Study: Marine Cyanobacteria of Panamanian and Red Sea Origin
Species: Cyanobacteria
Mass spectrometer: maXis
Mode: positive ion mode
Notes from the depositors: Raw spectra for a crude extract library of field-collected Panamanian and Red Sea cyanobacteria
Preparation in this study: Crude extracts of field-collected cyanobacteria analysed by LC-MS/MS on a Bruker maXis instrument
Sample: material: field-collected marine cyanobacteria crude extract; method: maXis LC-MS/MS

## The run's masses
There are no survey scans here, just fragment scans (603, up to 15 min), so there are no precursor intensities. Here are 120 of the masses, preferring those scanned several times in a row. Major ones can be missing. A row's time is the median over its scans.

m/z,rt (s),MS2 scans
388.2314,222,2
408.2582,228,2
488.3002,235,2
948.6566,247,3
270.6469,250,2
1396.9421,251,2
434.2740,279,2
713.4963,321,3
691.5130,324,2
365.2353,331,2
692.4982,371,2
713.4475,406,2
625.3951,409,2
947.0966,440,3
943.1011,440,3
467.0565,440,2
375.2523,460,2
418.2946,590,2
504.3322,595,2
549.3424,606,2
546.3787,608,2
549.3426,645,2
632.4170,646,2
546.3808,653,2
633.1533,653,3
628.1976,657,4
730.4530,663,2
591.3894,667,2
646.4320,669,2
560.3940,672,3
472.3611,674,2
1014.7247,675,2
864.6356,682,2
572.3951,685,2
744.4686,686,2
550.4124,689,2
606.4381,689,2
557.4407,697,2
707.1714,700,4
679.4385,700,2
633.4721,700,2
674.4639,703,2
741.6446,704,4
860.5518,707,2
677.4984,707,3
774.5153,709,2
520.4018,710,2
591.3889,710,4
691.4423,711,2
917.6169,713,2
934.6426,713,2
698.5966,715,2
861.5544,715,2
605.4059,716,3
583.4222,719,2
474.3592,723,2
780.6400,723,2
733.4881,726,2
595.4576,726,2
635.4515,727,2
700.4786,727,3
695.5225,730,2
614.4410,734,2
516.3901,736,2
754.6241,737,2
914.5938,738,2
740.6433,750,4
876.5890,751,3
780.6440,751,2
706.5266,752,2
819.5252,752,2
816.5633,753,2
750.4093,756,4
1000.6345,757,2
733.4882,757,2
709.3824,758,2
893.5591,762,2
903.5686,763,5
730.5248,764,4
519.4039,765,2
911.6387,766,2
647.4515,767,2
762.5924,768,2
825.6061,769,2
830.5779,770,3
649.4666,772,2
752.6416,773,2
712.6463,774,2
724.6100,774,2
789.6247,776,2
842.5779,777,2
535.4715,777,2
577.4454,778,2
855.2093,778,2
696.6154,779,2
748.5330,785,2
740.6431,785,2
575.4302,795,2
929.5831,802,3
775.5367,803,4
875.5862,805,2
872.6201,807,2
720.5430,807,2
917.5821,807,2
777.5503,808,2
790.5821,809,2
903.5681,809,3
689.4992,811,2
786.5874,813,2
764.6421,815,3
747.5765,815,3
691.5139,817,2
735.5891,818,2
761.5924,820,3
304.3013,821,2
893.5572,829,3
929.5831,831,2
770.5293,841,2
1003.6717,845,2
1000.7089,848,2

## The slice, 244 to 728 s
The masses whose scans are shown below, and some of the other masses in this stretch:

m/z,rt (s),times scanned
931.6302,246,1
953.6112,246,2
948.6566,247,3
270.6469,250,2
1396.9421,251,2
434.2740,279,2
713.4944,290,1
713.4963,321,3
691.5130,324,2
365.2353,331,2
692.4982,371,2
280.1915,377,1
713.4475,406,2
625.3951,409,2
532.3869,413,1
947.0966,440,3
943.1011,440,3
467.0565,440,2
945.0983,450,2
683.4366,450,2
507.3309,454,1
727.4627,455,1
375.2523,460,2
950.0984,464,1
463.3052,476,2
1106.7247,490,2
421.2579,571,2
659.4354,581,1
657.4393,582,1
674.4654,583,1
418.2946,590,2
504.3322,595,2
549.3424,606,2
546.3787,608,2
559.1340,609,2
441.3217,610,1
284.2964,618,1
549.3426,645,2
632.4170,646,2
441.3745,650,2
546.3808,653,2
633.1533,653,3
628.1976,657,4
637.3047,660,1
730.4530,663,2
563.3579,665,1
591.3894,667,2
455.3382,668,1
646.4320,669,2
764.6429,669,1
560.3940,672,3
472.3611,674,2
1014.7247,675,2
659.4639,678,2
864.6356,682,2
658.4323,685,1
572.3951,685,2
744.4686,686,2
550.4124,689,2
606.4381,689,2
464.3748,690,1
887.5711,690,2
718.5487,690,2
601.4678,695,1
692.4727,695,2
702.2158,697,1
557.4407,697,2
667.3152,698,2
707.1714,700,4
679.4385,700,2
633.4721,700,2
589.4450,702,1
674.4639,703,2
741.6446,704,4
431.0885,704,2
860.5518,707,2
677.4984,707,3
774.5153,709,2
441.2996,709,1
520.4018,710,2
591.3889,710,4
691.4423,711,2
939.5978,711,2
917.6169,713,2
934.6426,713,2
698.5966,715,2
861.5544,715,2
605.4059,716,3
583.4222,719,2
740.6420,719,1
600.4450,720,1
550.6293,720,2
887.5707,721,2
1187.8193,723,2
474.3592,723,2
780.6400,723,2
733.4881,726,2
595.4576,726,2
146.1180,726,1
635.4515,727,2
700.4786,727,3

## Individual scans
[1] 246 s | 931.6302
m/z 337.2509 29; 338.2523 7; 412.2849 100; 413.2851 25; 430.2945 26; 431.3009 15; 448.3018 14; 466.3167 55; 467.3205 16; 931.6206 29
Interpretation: Composition C52H87N2O12+; not identified further. Estimated probability 1.00.
Peaks:
- 412.2849: C26H38NO3+
- 430.2945: C26H40NO4+
- 466.3167: C26H44NO6+
- 931.6206: C52H87N2O12+ (precursor)

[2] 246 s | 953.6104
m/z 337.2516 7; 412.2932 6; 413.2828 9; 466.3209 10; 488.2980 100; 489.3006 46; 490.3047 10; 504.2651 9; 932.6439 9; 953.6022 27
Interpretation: Composition C52H86N2NaO12+; not identified further. Estimated probability 1.00.

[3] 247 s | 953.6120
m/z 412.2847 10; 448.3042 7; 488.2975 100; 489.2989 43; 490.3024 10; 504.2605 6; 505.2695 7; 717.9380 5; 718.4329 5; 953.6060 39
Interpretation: Composition C52H86N2NaO12+; not identified further. Estimated probability 1.00.
Peaks:
- 718.4329: C41H61NNaO8+
- 953.6060: C52H86N2NaO12+ (precursor)

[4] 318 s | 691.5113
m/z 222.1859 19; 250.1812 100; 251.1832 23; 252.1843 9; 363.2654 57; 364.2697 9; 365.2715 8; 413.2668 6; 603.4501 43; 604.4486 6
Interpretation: Likely formula C37H66N6O6 ([M+H]+, ion C37H67N6O6+). Estimated probability 0.95.
Peaks:
- 222.1859: C14H24NO+
- 250.1812: C15H24NO2+
- 603.4501: C34H59N4O5+ (C3H8N2O lost)
- 604.4486: C33H58N5O5+ (C4H9NO lost)
Possible structures for C37H66N6O6 [M+H]+ (probability):
- Almiramide D, C#CCCCCC(C)C(=O)N(C)C(C(=O)N(C)C(C(=O)NC(C(=O)N(C)C(C(=O)NC(C)C(N)=O)C(C)CC)C(C)CC)C(C)C)C(C)C (0.53)
- something else (0.47)

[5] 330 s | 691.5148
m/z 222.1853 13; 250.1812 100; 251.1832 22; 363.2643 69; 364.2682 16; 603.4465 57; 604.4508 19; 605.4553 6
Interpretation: Likely formula C37H66N6O6 ([M+H]+, ion C37H67N6O6+). Estimated probability 0.96.
Peaks:
- 222.1853: C14H24NO+
- 250.1812: C15H24NO2+
- 603.4465: C34H59N4O5+ (C3H8N2O lost)
Possible structures for C37H66N6O6 [M+H]+ (probability):
- Almiramide D, C#CCCCCC(C)C(=O)N(C)C(C(=O)N(C)C(C(=O)NC(C(=O)N(C)C(C(=O)NC(C)C(N)=O)C(C)CC)C(C)CC)C(C)C)C(C)C (0.53)
- something else (0.47)

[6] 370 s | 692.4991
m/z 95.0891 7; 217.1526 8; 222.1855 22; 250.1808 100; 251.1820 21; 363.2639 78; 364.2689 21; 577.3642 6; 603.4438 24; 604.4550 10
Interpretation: Likely formula C37H65N5O7 ([M+H]+, ion C37H66N5O7+). Estimated probability 0.92.
Peaks:
- 222.1855: C14H24NO+
- 250.1808: C15H24NO2+
- 577.3642: C30H49N4O7+
Possible structures for C37H65N5O7 [M+H]+ (probability):
- C#CCCCCC(C)C(=O)N(C)C(C(=O)N(C)C(C(=O)NC(C(=O)N(C)C(C(=O)NC(C)C(=O)O)C(C)CC)C(C)CC)C(C)C)C(C)C (in silico) (0.22)
- something else (0.78)

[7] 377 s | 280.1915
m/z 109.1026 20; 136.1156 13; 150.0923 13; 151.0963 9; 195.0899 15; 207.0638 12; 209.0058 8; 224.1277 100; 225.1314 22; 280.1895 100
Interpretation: Likely formula C16H25NO3 ([M+H]+, ion C16H26NO3+). Estimated probability 0.93.
Peaks:
- 109.1026: C8H13+
- 150.0923: C9H12NO+
- 224.1277: C12H18NO3+ (C4H8 lost)
- 280.1895: C16H26NO3+ (precursor)

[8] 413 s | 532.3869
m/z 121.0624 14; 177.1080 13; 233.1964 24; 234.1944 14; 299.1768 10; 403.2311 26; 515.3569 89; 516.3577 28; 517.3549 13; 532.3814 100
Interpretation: Composition C28H54NO8+; not identified further. Estimated probability 1.00.
Peaks:
- 403.2311: C20H35O8+
- 515.3569: C28H51O8+ (NH3 lost)
- 532.3814: C28H54NO8+ (precursor)

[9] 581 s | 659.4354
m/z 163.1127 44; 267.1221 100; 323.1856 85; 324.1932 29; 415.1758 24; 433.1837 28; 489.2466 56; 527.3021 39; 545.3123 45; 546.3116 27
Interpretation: Best ion formula, uncertain: C39H61O8+. What was isolated is the M+2 isotope of that ion. Estimated probability 0.72.

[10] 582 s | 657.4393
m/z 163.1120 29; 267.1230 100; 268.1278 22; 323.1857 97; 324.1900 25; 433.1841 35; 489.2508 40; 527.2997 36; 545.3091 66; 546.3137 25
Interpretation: Tentatively CC(C)(C)c1cc(CCC(=O)OCC(CO)(CO)COC(=O)CCc2cc(C(C)(C)C)c(O)c(C(C)(C)C)c2)cc(C(C)(C)C)c1O (C39H60O8, [M+H]+). Estimated probability 0.59. Likely class: Benzene and substituted derivatives.
Peaks:
- 163.1120: C11H15O+
- 267.1230: C14H19O5+
- 323.1857: C18H27O5+
- 433.1841: C23H29O8+
- 489.2508: C27H37O8+
- 527.2997: C31H43O7+
- 545.3091: C31H45O8+
Possible structures for C39H60O8 [M+H]+ (probability):
- CC(C)(C)c1cc(CCC(=O)OCC(CO)(CO)COC(=O)CCc2cc(C(C)(C)C)c(O)c(C(C)(C)C)c2)cc(C(C)(C)C)c1O (0.59)
- CC(C)(C)c1cc(CCC(=O)OCC(C)(COC(=O)CCc2cc(C(C)(C)C)c(O)c(C(C)(C)C)c2)C(O)O)cc(C(C)(C)C)c1O (0.04)
- something else (0.37)

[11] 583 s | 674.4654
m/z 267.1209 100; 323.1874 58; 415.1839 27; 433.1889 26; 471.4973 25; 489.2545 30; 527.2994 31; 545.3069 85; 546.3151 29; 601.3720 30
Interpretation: Comes out with scan 10, and the two masses fit one molecule, C39H60O8, as [M+H]+ there and [M+NH4]+ here. Tentatively CC(C)(C)c1cc(CCC(=O)OCC(CO)(CO)COC(=O)CCc2cc(C(C)(C)C)c(O)c(C(C)(C)C)c2)cc(C(C)(C)C)c1O (C39H60O8, [M+NH4]+). A better scan would help confirm this. Estimated probability 0.56.
Peaks:
- 267.1209: C14H19O5+
- 323.1874: C18H27O5+
- 433.1889: C23H29O8+
- 545.3069: C31H45O8+
- 601.3720: C35H53O8+ (C4H11N lost)
Possible structures for C39H60O8 [M+NH4]+ (probability):
- CC(C)(C)c1cc(CCC(=O)OCC(CO)(CO)COC(=O)CCc2cc(C(C)(C)C)c(O)c(C(C)(C)C)c2)cc(C(C)(C)C)c1O (0.56)
- something else (0.44)

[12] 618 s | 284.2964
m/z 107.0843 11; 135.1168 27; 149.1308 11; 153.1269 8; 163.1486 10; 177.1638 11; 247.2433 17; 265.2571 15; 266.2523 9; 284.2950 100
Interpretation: Best ion formula, uncertain: C18H38NO+. A better scan would help confirm this.

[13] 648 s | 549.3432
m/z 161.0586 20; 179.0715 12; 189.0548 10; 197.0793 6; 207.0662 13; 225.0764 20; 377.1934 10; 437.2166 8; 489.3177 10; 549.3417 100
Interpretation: Best ion formula, uncertain: C29H50NaO8+. Estimated probability 0.63.
Peaks:
- 179.0715: C10H11O3+
- 189.0548: C11H9O3+
- 207.0662: C11H11O4+
- 225.0764: C11H13O5+
- 377.1934: C19H30NaO6+
- 437.2166: C21H34NaO8+
- 489.3177: C27H46NaO6+ (C2H4O2 lost)
- 549.3417: C29H50NaO8+ (precursor)

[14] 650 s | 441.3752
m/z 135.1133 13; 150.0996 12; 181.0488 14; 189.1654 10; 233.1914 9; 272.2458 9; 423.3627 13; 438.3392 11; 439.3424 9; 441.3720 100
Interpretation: Best ion formula, uncertain: C30H49O2+.

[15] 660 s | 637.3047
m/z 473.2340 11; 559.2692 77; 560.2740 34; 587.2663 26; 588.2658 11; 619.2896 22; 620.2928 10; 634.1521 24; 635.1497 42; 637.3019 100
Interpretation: Best ion formula, uncertain: C37H41N4O6+. Estimated probability 0.63.
Peaks:
- 559.2692: C35H35N4O3+ (C2H6O3 lost)
- 587.2663: C36H35N4O4+
- 619.2896: C37H39N4O5+ (H2O lost)
- 637.3019: C37H41N4O6+ (precursor)

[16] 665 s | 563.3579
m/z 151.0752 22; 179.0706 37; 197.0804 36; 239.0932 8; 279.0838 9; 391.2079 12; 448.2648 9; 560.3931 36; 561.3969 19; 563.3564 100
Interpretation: Best ion formula, uncertain: C30H52NaO8+. Estimated probability 0.63.
Peaks:
- 151.0752: C9H11O2+
- 179.0706: C10H11O3+
- 239.0932: C12H15O5+
- 391.2079: C20H32NaO6+
- 563.3564: C30H52NaO8+ (precursor)

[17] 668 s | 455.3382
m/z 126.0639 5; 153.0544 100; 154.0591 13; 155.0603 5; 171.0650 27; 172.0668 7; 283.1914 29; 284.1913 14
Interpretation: Best ion formula, uncertain: C26H47O6+. This ion alone may not settle the call. Estimated probability 0.57.
Peaks:
- 153.0544: C8H9O3+
- 171.0650: C8H11O4+
- 283.1914: C16H27O4+

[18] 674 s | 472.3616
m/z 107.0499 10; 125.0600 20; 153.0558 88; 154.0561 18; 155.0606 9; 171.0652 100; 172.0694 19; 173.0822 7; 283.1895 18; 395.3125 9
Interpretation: Likely formula C26H46O6 ([M+NH4]+, ion C26H50NO6+). Estimated probability 0.90.
Peaks:
- 107.0499: C7H7O+
- 125.0600: C7H9O2+
- 153.0558: C8H9O3+
- 171.0652: C8H11O4+
- 173.0822: C8H13O4+
- 283.1895: C16H27O4+
- 395.3125: C24H43O4+ (C2H7NO2 lost)

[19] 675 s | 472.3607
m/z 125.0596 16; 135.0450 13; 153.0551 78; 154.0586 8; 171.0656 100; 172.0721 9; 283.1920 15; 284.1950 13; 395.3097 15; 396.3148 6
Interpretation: Likely formula C26H46O6 ([M+NH4]+, ion C26H50NO6+). Estimated probability 0.90.
Peaks:
- 125.0596: C7H9O2+
- 135.0450: C8H7O2+
- 153.0551: C8H9O3+
- 171.0656: C8H11O4+
- 283.1920: C16H27O4+

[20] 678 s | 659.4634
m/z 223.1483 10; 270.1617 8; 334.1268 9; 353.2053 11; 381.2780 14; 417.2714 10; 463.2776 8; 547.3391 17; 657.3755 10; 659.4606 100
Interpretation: Likely formula C36H64N2O7 ([M+Na]+, ion C36H64N2NaO7+). A better scan would help confirm this. Estimated probability 0.85.
Peaks:
- 547.3391: C28H48N2NaO7+
- 659.4606: C36H64N2NaO7+ (precursor)

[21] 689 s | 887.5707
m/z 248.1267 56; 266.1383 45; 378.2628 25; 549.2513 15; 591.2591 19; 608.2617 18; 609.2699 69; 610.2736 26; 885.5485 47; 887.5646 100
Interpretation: Likely formula C55H74N4O6 ([M+H]+, ion C55H75N4O6+). Estimated probability 0.75.
Peaks:
- 266.1383: C14H20NO4+
- 549.2513: C33H33N4O4+
- 591.2591: C35H35N4O5+
- 609.2699: C35H37N4O6+
- 887.5646: C55H75N4O6+ (precursor)
Possible structures for C55H74N4O6 [M+H]+ (probability):
- Bacteriochlorophyll B, CC=C1c2cc3[nH]c4c(c3C)C(=O)C(C(=O)OC)c4c3nc(cc4[nH]c(cc(n2)C1C)c(C(C)=O)c4C)C(C)C3CCC(=O)OCC=C(C)CCCC(C)CCCC(C)CCCC(C)C (0.08)
- C=Cc1c2[nH]c(c1C)C=C1NC(=C3c4[nH]c(c(C)c4C(=O)C3C(=O)OC)C=c3[nH]c(c(C=O)c3CC)=C2)C(CCC(=O)OCC=C(C)CCCC(C)CCCC(C)CCCC(C)C)C1C (0.05)
- something else (0.87)

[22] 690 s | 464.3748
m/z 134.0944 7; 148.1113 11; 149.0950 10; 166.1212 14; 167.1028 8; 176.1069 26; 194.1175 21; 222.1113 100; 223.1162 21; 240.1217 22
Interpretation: Composition C28H50NO4+; not identified further. Estimated probability 0.93. Likely class: Fatty Acyls.
Peaks:
- 148.1113: C10H14N+
- 149.0950: C10H13O+
- 166.1212: C10H16NO+
- 176.1069: C11H14NO+
- 194.1175: C11H16NO2+
- 222.1113: C12H16NO3+
- 240.1217: C12H18NO4+

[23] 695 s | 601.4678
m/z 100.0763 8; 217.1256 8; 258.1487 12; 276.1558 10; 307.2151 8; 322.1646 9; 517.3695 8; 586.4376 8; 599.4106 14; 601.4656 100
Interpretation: Likely formula C32H66O8 ([M+Na]+, ion C32H66NaO8+). This ion alone may not settle the call. Estimated probability 0.83.
Peaks:
- 307.2151: C15H31O6+
- 517.3695: C26H54NaO8+ (C6H12 lost)
- 601.4656: C32H66NaO8+ (precursor)

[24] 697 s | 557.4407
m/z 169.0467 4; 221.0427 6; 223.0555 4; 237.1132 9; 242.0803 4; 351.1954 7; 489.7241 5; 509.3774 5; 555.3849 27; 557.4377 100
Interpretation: Composition C30H62NaO7+; not identified further. This ion alone may not settle the call.

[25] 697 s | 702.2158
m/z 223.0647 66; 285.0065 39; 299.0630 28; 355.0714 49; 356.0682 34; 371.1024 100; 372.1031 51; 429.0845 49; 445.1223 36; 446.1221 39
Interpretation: Reads as siloxane background ion. Estimated probability 0.95.

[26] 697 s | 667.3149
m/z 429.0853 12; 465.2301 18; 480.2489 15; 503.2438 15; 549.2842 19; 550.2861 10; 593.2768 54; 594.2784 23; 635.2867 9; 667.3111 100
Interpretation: Likely formula C38H42N4O7 ([M+H]+, ion C38H43N4O7+). Estimated probability 0.82.
Peaks:
- 429.0853: C22H13N4O6+
- 593.2768: C35H37N4O5+ (C3H6O2 lost)
- 635.2867: C37H39N4O6+ (CH4O lost)
- 667.3111: C38H43N4O7+ (precursor)
Possible structures for C38H42N4O7 [M+H]+ (probability):
- COC(=O)CCC1=C(C)c2cc3[nH]c(cc4nc(cc5[nH]c(cc1n2)c(C)c5CCC(=O)OC)C(CCC(=O)OC)=C4C)c(C)c3C(C)=O (0.22)
- C=Cc1c2[nH]c(c1C)C=C1N=C(C(=C(O)C(=O)OC)C3=NC(=CC4=NC(=C2)C(C)=C4CC)C(C)=C3C(=O)OC)C(CCC(=O)OCC)C1C (0.05)
- CCC1=C(C)C2=NC1=CC1=C(C)C3=C(O)C(C)(C(=O)OC)C(=C4NC(=CC5=NC(=C2)C(CC(=O)OC)=C5C)C(C)C4CCC(=O)OC)C3=N1 (0.04)
- something else (0.69)

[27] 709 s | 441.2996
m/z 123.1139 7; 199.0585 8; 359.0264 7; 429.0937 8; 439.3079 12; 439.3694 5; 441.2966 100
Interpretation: Best ion formula, uncertain: C26H42NaO4+. This ion alone may not settle the call.

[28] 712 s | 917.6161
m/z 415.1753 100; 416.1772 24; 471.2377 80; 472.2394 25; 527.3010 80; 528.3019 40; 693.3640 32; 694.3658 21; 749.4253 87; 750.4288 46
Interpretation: Tentatively CC(C)(C)c1cc(CCC(=O)OCC(CO)(COC(=O)CCc2cc(C(C)(C)C)c(O)c(C(C)(C)C)c2)COC(=O)CCc2cc(C(C)(C)C)c(O)c(C(C)(C)C)c2)cc(C(C)(C)C)c1O (C56H84O10, [M+H]+). Estimated probability 0.66.
Peaks:
- 415.1753: C23H27O7+
- 527.3010: C31H43O7+
- 693.3640: C40H53O10+
- 749.4253: C44H61O10+
Possible structures for C56H84O10 [M+H]+ (probability):
- CC(C)(C)c1cc(CCC(=O)OCC(CO)(COC(=O)CCc2cc(C(C)(C)C)c(O)c(C(C)(C)C)c2)COC(=O)CCc2cc(C(C)(C)C)c(O)c(C(C)(C)C)c2)cc(C(C)(C)C)c1O (0.66)
- something else (0.34)

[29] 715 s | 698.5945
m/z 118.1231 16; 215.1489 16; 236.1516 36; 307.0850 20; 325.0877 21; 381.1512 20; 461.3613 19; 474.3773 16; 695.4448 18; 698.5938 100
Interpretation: Best ion formula, uncertain: C41H80NO7+. A better scan would help confirm this.

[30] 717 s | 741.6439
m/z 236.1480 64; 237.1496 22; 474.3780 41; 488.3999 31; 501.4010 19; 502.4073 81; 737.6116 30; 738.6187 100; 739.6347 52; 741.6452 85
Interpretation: Composition C44H86NO7+; not identified further. What was isolated is the M+1 isotope of that ion. Estimated probability 0.95.

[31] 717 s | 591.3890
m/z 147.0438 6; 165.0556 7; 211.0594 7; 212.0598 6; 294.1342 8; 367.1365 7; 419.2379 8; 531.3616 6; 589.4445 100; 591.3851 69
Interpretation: Best ion formula, uncertain: C32H56NaO8+.

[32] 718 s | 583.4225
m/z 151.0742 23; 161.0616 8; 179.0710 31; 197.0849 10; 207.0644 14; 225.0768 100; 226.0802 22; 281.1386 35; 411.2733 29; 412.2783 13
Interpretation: Likely formula C33H58O8 ([M+H]+, ion C33H59O8+). This ion alone may not settle the call. Estimated probability 0.73.
Peaks:
- 151.0742: C9H11O2+
- 161.0616: C10H9O2+
- 179.0710: C10H11O3+
- 207.0644: C11H11O4+
- 225.0768: C11H13O5+
- 281.1386: C15H21O5+
- 411.2733: C23H39O6+

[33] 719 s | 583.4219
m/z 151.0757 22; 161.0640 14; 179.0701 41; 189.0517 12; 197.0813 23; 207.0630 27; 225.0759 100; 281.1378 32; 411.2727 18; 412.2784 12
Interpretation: Likely formula C33H58O8 ([M+H]+, ion C33H59O8+). This ion alone may not settle the call. Estimated probability 0.73.
Peaks:
- 151.0757: C9H11O2+
- 179.0701: C10H11O3+
- 197.0813: C10H13O4+
- 207.0630: C11H11O4+
- 225.0759: C11H13O5+
- 281.1378: C15H21O5+
- 411.2727: C23H39O6+

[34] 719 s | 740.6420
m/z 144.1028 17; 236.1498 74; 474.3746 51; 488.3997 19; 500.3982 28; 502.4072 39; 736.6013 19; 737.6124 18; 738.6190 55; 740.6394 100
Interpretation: Likely formula C44H85NO7 ([M+H]+, ion C44H86NO7+). Estimated probability 0.92.
Peaks:
- 144.1028: C7H14NO2+
- 236.1498: C10H22NO5+
- 474.3746: C26H52NO6+
- 488.3997: C27H54NO6+
- 500.3982: C28H54NO6+
- 502.4072: C28H56NO6+
- 740.6394: C44H86NO7+ (precursor)

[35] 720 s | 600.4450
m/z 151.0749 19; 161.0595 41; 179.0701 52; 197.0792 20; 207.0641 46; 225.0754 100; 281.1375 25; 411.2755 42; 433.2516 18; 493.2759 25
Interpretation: Comes out with scan 32, and the two masses fit one molecule, C33H58O8, as [M+H]+ there and [M+NH4]+ here. So this ion is probably C33H62NO8+.
Peaks:
- 151.0749: C9H11O2+
- 161.0595: C10H9O2+
- 179.0701: C10H11O3+
- 197.0792: C10H13O4+
- 207.0641: C11H11O4+
- 225.0754: C11H13O5+
- 281.1375: C15H21O5+
- 411.2755: C23H39O6+

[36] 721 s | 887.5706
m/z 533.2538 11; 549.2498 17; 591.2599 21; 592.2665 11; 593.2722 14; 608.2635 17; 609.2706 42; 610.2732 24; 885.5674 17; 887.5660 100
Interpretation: Best ion formula, uncertain: C55H75N4O6+. Estimated probability 0.58.
Peaks:
- 533.2538: C33H33N4O3+
- 549.2498: C33H33N4O4+
- 591.2599: C35H35N4O5+
- 592.2665: C37H38NO6+
- 593.2722: C35H37N4O5+
- 609.2706: C35H37N4O6+
- 887.5660: C55H75N4O6+ (precursor)
Possible structures for C55H74N4O6 [M+H]+ (probability):
- Bacteriochlorophyll B, CC=C1c2cc3[nH]c4c(c3C)C(=O)C(C(=O)OC)c4c3nc(cc4[nH]c(cc(n2)C1C)c(C(C)=O)c4C)C(C)C3CCC(=O)OCC=C(C)CCCC(C)CCCC(C)CCCC(C)C (0.14)
- C=Cc1c(C)c2cc3nc(c4c5[nH]c(cc6nc(cc1[nH]2)C(CO)=C6CC)c(C)c5C(O)=C4C(=O)OC)C(CCC(=O)OCC=C(C)CCCC(C)CCCC(C)CCCC(C)C)C3C (0.05)
- C=Cc1c2[nH]c(c1C)C=C1NC(=C3c4[nH]c(c(C)c4C(=O)C3C(=O)OC)C=c3[nH]c(c(C=O)c3CC)=C2)C(CCC(=O)OCC=C(C)CCCC(C)CCCC(C)CCCC(C)C)C1C (0.04)
- C=Cc1c(=CO)c2cc3nc(c4c5nc(cc6[nH]c(cc1[nH]2)c(C)c6CC)=C(C)C5=C(O)C4C(=O)OC)C(CCC(=O)OCC=C(C)CCCC(C)CCCC(C)CCCC(C)C)C3C (0.03)
- something else (0.74)

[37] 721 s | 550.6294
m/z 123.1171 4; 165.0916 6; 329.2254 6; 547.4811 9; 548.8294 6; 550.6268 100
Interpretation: Best ion formula, uncertain: C38H80N+.

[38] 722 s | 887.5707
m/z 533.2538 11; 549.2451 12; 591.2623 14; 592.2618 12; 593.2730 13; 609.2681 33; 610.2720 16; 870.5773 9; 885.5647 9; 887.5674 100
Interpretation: Best ion formula, uncertain: C55H75N4O6+. Estimated probability 0.58.
Peaks:
- 533.2538: C33H33N4O3+
- 591.2623: C35H35N4O5+
- 593.2730: C35H37N4O5+
- 609.2681: C35H37N4O6+
- 887.5674: C55H75N4O6+ (precursor)
Possible structures for C55H74N4O6 [M+H]+ (probability):
- Bacteriochlorophyll B, CC=C1c2cc3[nH]c4c(c3C)C(=O)C(C(=O)OC)c4c3nc(cc4[nH]c(cc(n2)C1C)c(C(C)=O)c4C)C(C)C3CCC(=O)OCC=C(C)CCCC(C)CCCC(C)CCCC(C)C (0.19)
- C=Cc1c2[nH]c(c1C)C=C1NC(=C3c4[nH]c(c(C)c4C(=O)C3C(=O)OC)C=c3[nH]c(c(C=O)c3CC)=C2)C(CCC(=O)OCC=C(C)CCCC(C)CCCC(C)CCCC(C)C)C1C (0.04)
- C=CC1=C(C)c2cc3[nH]c(c4c5[nH]c(cc6nc(cc1n2)C(CO)=C6CC)c(C)c5C(O)=C4C(=O)OC)C(CCC(=O)OCC=C(C)CCCC(C)CCCC(C)CCCC(C)C)C3C (0.03)
- something else (0.74)

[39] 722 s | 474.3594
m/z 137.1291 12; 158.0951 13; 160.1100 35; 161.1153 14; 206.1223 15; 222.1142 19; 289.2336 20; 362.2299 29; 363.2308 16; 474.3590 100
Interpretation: Best ion formula, uncertain: C29H48NO4+. Estimated probability 0.81.
Peaks:
- 158.0951: C11H12N+
- 222.1142: C12H16NO3+
- 362.2299: C21H32NO4+
- 474.3590: C29H48NO4+ (precursor)

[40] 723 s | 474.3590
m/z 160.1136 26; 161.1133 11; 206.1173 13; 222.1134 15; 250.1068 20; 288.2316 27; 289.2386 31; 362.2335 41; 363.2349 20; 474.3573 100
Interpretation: Best ion formula, uncertain: C29H48NO4+. Estimated probability 0.81.
Peaks:
- 160.1136: C11H14N+
- 206.1173: C12H16NO2+
- 222.1134: C12H16NO3+
- 250.1068: C13H16NO4+
- 288.2316: C19H30NO+
- 289.2386: C16H33O4+
- 362.2335: C21H32NO4+
- 474.3573: C29H48NO4+ (precursor)

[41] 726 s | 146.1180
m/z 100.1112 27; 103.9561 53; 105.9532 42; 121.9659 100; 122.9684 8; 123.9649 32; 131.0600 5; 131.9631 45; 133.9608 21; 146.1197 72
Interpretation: Reads as inorganic or metal-containing ion. Estimated probability 0.80.

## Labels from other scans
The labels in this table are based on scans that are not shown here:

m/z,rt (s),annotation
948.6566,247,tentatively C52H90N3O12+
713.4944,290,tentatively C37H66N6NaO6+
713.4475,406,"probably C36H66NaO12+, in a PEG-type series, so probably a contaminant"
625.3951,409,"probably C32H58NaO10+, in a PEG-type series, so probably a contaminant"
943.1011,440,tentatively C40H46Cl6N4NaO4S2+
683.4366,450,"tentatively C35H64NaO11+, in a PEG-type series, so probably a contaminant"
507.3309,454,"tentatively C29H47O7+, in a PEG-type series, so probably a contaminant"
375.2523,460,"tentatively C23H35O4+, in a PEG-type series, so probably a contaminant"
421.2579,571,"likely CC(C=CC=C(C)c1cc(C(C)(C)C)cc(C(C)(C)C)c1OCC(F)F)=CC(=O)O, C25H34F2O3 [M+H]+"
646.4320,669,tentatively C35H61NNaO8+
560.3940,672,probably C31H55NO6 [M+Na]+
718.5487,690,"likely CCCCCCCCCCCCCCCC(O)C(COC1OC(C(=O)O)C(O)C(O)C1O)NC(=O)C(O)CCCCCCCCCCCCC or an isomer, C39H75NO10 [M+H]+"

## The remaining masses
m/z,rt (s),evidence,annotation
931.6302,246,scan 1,C52H87N2O12+
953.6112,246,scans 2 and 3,C52H86N2NaO12+
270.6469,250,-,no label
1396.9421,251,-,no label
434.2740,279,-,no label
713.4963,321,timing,probably [M+Na]+ of the molecule that gives 691.5130 (C37H66N6O6)
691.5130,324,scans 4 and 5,probably C37H66N6O6 [M+H]+
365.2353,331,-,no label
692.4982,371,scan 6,probably C37H65N5O7 [M+H]+
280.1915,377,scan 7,probably C16H25NO3 [M+H]+
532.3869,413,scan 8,C28H54NO8+
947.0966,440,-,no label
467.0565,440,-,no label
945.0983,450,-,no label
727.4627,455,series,"probably a PEG-type polymer or detergent, in a series 44.026 Da apart in neutral mass"
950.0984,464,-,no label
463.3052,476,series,"probably a PEG-type polymer or detergent, in a series 44.026 Da apart in neutral mass"
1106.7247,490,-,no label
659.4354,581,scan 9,perhaps an isotope peak of C39H61O8+
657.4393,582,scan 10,"tentatively CC(C)(C)c1cc(CCC(=O)OCC(CO)(CO)COC(=O)CCc2cc(C(C)(C)C)c(O)c(C(C)(C)C)c2)cc(C(C)(C)C)c1O, C39H60O8 [M+H]+, usually a lab contaminant"
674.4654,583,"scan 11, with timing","probably [M+NH4]+ of the molecule that gives 657.4393 (C39H60O8), usually a lab contaminant"
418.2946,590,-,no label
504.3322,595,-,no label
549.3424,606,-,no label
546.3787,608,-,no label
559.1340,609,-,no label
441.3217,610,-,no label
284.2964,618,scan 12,tentatively C18H38NO+
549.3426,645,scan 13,tentatively C29H50NaO8+
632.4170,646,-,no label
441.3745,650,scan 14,tentatively C30H49O2+
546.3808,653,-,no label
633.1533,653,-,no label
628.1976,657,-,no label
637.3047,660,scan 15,tentatively C37H41N4O6+
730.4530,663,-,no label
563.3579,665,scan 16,tentatively C30H52NaO8+
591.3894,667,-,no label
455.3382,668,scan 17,tentatively C26H47O6+
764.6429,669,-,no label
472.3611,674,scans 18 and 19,probably C26H46O6 [M+NH4]+
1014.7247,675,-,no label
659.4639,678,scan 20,probably C36H64N2O7 [M+Na]+
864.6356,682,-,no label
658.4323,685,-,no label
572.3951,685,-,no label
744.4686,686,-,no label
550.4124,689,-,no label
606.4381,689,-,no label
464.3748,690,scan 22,C28H50NO4+
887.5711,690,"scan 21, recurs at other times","probably C55H74N4O6 [M+H]+ (perhaps background, or a peak's tail)"
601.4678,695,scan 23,probably C32H66O8 [M+Na]+
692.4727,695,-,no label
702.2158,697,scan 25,probably a siloxane background ion
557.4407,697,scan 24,probably C30H62NaO7+
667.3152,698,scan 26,probably C38H42N4O7 [M+H]+
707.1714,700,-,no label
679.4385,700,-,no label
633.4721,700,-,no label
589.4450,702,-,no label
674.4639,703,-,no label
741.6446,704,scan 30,perhaps an isotope peak of C44H86NO7+
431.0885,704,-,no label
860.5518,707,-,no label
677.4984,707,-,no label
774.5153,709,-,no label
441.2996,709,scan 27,tentatively C26H42NaO4+
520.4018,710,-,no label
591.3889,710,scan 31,tentatively C32H56NaO8+
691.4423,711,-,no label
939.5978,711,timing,"probably [M+Na]+ of the molecule that gives 917.6169 (C56H84O10), usually a lab contaminant"
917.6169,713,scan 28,"tentatively CC(C)(C)c1cc(CCC(=O)OCC(CO)(COC(=O)CCc2cc(C(C)(C)C)c(O)c(C(C)(C)C)c2)COC(=O)CCc2cc(C(C)(C)C)c(O)c(C(C)(C)C)c2)cc(C(C)(C)C)c1O, C56H84O10 [M+H]+, usually a lab contaminant"
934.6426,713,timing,"probably [M+NH4]+ of the molecule that gives 917.6169 (C56H84O10), usually a lab contaminant"
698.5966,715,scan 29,tentatively C41H80NO7+
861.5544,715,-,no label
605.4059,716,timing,probably [M+Na]+ of the molecule that gives 583.4222 (C33H58O8)
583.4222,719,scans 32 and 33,probably C33H58O8 [M+H]+
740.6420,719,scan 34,probably C44H85NO7 [M+H]+
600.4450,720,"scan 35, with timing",probably [M+NH4]+ of the molecule that gives 583.4222 (C33H58O8)
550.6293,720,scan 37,tentatively C38H80N+
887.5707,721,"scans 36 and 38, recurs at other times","tentatively C55H75N4O6+ (perhaps background, or a peak's tail)"
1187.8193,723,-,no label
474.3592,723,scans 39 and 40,tentatively C29H48NO4+
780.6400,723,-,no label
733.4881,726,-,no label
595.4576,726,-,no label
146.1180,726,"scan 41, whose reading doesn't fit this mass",no label
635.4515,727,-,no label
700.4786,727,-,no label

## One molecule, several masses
- At 324 s, 2 masses probably come from one molecule, C37H66N6O6: 691.5130 [M+H]+ and 713.4963 [M+Na]+.
- At 582 s, 2 masses probably come from one molecule, tentatively CC(C)(C)c1cc(CCC(=O)OCC(CO)(CO)COC(=O)CCc2cc(C(C)(C)C)c(O)c(C(C)(C)C)c2)cc(C(C)(C)C)c1O (C39H60O8), usually a lab contaminant: 657.4393 [M+H]+ and 674.4654 [M+NH4]+.
- At 713 s, 3 masses probably come from one molecule, tentatively CC(C)(C)c1cc(CCC(=O)OCC(CO)(COC(=O)CCc2cc(C(C)(C)C)c(O)c(C(C)(C)C)c2)COC(=O)CCc2cc(C(C)(C)C)c(O)c(C(C)(C)C)c2)cc(C(C)(C)C)c1O (C56H84O10), usually a lab contaminant: 917.6169 [M+H]+, 939.5978 [M+Na]+ and 934.6426 [M+NH4]+.
- At 719 s, 3 masses probably come from one molecule, C33H58O8: 583.4222 [M+H]+, 605.4059 [M+Na]+ and 600.4450 [M+NH4]+.